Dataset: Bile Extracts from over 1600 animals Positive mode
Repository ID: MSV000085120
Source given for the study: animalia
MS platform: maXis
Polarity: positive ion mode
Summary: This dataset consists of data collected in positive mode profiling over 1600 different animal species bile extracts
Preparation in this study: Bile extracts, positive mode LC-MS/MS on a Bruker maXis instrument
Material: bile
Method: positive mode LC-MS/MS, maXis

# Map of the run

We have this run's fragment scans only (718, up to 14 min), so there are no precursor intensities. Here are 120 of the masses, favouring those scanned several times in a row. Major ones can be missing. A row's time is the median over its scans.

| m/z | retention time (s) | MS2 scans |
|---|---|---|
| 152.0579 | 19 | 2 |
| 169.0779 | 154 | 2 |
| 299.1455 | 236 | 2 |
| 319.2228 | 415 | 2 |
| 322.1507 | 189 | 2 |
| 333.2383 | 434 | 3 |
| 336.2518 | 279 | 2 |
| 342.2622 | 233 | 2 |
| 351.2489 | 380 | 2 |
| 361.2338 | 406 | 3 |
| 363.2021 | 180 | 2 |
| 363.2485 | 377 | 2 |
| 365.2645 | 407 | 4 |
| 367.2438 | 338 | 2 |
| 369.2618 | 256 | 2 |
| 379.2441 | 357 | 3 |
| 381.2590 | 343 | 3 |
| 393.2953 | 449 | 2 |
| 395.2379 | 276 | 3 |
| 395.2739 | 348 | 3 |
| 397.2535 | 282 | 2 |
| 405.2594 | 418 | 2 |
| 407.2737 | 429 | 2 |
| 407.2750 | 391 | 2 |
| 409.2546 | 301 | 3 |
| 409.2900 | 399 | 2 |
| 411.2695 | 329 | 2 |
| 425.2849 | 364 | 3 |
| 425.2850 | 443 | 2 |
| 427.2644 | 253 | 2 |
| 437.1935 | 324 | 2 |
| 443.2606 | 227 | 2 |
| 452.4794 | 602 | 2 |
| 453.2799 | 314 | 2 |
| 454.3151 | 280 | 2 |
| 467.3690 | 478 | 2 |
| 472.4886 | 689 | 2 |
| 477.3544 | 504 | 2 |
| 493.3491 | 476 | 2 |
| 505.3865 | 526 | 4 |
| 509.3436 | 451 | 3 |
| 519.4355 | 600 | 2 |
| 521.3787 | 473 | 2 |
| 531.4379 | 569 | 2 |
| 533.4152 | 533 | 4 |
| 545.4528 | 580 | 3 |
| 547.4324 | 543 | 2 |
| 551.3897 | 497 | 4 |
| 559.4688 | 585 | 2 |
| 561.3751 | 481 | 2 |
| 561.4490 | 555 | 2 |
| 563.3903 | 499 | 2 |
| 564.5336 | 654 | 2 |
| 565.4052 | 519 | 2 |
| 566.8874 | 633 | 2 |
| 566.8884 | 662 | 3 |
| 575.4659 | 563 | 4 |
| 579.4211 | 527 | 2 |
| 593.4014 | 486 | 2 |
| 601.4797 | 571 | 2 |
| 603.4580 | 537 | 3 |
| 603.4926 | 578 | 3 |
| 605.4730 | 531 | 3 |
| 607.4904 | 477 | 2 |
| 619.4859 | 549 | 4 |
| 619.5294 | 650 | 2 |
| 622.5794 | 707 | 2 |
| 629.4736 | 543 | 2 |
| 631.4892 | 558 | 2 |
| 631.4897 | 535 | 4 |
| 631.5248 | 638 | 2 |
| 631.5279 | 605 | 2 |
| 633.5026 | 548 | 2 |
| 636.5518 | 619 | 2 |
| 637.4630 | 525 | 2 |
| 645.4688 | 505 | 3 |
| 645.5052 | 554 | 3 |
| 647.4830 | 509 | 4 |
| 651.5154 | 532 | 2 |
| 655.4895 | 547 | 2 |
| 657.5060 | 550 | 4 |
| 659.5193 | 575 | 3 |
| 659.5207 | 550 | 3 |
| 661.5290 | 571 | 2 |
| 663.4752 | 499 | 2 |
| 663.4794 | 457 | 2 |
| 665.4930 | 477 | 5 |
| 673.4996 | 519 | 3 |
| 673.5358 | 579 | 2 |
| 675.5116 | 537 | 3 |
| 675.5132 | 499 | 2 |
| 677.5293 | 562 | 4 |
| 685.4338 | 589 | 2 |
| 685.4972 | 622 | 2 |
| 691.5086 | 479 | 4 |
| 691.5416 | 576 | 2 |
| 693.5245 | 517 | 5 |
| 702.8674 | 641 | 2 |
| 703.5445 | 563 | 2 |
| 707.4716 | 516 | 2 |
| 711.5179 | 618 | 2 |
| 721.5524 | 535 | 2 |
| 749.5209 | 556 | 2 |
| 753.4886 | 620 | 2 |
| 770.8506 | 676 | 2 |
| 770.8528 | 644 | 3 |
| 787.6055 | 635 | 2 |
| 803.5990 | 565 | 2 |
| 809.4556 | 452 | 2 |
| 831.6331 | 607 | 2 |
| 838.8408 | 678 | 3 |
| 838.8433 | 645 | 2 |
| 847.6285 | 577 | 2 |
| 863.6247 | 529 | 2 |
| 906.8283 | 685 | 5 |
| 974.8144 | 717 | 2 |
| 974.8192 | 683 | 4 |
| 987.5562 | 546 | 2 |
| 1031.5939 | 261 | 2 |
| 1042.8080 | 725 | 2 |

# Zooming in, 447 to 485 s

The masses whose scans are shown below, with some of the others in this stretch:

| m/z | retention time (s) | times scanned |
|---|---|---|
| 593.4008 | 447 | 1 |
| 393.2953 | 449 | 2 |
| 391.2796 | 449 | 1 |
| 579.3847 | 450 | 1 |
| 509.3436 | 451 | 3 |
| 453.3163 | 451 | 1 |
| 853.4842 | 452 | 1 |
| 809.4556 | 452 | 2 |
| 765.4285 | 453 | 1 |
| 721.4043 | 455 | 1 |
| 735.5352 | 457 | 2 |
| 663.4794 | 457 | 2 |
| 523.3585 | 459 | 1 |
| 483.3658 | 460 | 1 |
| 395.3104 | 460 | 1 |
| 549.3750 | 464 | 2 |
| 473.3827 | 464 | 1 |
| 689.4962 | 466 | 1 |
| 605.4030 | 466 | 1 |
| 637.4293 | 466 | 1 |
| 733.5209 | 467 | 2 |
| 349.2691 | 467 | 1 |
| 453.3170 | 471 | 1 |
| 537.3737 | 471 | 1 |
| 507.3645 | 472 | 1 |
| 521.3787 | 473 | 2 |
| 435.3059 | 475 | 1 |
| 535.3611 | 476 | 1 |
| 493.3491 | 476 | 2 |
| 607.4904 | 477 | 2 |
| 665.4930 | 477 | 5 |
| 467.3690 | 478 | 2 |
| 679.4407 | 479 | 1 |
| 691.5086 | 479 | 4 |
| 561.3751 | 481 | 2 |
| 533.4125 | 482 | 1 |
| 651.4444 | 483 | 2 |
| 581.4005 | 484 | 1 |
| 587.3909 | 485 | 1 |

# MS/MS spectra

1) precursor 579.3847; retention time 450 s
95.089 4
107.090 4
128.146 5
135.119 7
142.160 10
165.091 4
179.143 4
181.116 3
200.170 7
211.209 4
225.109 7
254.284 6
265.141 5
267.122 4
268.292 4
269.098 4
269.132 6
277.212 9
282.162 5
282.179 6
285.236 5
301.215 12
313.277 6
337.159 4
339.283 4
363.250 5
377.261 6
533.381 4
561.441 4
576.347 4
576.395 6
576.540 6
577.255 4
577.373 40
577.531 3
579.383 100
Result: Losses from the precursor: CH2O2 to 533.381. By mass alone: 142.160 C9H20N+.

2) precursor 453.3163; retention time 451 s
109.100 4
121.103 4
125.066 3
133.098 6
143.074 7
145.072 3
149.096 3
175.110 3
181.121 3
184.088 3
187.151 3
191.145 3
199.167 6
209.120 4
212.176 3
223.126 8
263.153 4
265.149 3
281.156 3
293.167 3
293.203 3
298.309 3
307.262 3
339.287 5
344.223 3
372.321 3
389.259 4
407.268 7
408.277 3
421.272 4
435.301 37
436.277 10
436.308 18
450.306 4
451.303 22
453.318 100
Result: Ion formula probably C27H43NNaO3+. What was isolated is the M+1 isotope of that ion.

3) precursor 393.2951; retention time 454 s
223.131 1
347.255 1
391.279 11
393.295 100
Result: Ion formula probably C22H42NaO4+.

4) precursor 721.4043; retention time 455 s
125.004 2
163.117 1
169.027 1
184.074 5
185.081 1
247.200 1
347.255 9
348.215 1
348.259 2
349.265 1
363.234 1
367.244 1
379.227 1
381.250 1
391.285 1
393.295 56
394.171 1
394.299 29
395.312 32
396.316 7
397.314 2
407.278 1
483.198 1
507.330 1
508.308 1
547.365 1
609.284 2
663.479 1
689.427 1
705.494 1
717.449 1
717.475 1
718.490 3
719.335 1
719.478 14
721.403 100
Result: No annotation.

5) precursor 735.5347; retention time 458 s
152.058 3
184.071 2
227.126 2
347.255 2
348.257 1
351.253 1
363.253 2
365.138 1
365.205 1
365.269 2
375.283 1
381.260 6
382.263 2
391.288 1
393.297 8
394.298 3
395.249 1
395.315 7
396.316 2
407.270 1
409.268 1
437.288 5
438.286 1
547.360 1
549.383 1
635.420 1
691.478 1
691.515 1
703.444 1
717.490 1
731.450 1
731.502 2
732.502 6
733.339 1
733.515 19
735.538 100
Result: Ion formula probably C43H76O7P+. Another ion of the same compound would help confirm this.

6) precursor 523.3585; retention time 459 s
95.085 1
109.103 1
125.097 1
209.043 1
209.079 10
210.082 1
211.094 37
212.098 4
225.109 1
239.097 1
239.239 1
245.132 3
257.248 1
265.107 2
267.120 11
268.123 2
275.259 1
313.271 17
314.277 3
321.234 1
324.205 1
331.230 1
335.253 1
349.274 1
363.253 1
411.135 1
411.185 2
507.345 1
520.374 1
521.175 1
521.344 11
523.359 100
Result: Ion formula probably C28H52NaO7+.
Peaks: 211.094 C9H16NaO4+; 267.120 C12H20NaO5+; 313.271 C19H37O3+; 523.359 precursor

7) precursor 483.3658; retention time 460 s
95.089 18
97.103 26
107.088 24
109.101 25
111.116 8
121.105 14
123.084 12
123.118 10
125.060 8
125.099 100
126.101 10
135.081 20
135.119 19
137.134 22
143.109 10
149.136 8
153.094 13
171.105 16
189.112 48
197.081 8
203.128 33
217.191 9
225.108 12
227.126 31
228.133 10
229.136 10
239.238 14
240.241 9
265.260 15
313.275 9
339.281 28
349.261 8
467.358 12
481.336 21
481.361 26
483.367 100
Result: By mass alone: 123.118 C9H15+, 111.116 C8H15+.

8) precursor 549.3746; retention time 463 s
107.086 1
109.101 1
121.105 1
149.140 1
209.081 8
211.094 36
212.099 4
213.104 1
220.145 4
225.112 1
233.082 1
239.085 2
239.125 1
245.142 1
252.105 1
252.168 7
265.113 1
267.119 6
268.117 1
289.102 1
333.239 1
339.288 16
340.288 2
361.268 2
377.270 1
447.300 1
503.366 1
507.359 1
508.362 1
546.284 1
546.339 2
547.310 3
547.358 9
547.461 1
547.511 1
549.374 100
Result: Formula candidates: C27H53N2O9+ 0.14.

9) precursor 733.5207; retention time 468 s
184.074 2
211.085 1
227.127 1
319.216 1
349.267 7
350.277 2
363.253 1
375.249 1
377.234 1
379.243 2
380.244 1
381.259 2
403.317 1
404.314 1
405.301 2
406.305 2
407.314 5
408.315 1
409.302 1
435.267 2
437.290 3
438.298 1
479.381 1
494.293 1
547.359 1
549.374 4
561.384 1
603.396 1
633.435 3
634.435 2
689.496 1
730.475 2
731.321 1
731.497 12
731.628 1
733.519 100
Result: Ion formula probably C43H74O7P+. Another ion of the same compound would help confirm this.

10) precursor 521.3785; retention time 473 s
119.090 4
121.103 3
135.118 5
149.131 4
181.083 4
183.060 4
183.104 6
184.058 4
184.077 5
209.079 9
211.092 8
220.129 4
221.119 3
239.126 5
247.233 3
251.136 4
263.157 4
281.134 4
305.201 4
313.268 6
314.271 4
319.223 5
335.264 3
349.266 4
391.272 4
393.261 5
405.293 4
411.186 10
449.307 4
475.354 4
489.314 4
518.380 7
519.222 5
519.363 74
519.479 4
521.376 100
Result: Formula candidates: C26H53N2O8+ 0.09. By mass alone: 135.118 C10H15+.

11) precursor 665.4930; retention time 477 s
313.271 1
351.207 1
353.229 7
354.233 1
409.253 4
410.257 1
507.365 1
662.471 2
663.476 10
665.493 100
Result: Ion formula probably C37H70NaO8+.

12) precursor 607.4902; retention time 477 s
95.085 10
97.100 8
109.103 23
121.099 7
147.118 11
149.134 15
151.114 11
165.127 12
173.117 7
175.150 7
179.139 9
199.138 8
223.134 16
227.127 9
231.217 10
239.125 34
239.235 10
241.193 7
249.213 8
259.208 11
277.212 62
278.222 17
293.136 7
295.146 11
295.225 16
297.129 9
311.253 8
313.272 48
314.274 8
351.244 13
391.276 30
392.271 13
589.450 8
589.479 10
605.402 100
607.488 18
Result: By mass alone: 97.100 C7H13+.

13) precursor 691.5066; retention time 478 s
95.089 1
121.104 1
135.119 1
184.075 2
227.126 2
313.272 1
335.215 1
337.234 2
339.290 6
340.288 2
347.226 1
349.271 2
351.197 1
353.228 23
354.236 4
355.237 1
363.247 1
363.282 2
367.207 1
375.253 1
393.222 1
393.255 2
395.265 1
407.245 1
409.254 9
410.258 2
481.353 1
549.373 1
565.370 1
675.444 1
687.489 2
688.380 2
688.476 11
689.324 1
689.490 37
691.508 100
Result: Ion formula probably C39H72NaO8+. This scan alone may not settle the call.

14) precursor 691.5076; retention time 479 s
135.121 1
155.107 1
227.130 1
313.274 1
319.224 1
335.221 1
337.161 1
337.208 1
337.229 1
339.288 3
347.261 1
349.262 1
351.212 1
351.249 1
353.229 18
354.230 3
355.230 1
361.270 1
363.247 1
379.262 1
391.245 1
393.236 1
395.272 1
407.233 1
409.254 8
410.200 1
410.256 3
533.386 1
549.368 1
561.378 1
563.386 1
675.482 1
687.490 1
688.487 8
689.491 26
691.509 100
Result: Ion formula probably C39H72NaO8+. This scan alone may not settle the call.

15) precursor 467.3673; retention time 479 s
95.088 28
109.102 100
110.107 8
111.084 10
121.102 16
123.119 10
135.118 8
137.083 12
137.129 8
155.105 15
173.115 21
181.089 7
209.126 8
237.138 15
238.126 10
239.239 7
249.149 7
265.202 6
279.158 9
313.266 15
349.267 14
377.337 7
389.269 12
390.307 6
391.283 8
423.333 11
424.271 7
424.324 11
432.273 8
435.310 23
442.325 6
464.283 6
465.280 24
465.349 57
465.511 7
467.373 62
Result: By mass alone: 121.102 C9H13+, 109.102 C8H13+.

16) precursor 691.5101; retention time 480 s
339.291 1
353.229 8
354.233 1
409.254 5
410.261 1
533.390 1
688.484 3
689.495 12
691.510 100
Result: Ion formula probably C39H72NaO8+. This scan alone may not settle the call.

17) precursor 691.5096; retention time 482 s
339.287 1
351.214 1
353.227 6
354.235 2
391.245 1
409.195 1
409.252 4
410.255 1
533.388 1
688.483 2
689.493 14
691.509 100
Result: Ion formula probably C39H72NaO8+. This scan alone may not settle the call.

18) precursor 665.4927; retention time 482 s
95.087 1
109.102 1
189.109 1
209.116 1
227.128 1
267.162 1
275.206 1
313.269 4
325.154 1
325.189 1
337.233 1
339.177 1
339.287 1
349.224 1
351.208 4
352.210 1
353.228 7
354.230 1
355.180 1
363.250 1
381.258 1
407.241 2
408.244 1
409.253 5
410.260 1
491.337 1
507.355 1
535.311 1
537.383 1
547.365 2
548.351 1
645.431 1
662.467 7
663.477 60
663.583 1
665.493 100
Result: Ion formula probably C37H70NaO8+. This scan alone may not settle the call.

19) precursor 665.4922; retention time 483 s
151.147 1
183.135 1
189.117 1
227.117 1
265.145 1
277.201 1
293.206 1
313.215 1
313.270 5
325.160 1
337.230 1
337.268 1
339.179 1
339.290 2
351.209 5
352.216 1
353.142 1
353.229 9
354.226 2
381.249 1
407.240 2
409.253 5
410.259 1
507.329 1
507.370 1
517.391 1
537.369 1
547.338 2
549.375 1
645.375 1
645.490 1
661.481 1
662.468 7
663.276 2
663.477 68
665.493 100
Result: Ion formula probably C37H70NaO8+. This scan alone may not settle the call.

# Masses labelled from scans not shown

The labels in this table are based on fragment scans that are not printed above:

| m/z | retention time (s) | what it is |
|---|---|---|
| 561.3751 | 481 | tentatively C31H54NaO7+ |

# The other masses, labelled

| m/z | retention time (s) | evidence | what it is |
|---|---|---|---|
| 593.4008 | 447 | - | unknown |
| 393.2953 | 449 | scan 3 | tentatively C22H42NaO4+ |
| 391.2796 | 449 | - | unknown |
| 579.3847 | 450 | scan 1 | unknown |
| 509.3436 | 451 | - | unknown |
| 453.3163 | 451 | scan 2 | perhaps an isotope peak of C27H43NNaO3+ |
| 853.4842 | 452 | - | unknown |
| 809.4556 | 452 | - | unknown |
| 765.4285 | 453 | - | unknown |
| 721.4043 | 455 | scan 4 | unknown |
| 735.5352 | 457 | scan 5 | tentatively C43H76O7P+ |
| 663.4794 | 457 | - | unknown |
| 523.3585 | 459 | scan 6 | tentatively C28H52NaO7+ |
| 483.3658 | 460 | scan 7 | unknown |
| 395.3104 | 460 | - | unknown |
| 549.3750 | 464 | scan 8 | unknown |
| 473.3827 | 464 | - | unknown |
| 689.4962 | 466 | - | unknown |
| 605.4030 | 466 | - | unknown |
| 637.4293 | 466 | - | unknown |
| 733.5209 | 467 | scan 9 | tentatively C43H74O7P+ |
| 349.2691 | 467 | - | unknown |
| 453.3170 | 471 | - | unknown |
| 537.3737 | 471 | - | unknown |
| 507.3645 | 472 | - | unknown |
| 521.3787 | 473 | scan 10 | unknown |
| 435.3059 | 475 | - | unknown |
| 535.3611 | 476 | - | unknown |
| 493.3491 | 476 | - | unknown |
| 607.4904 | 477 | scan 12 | unknown |
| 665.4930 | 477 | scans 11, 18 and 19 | tentatively C37H70NaO8+ |
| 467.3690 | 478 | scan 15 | unknown |
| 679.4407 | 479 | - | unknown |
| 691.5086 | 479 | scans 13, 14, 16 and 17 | tentatively C39H72NaO8+ |
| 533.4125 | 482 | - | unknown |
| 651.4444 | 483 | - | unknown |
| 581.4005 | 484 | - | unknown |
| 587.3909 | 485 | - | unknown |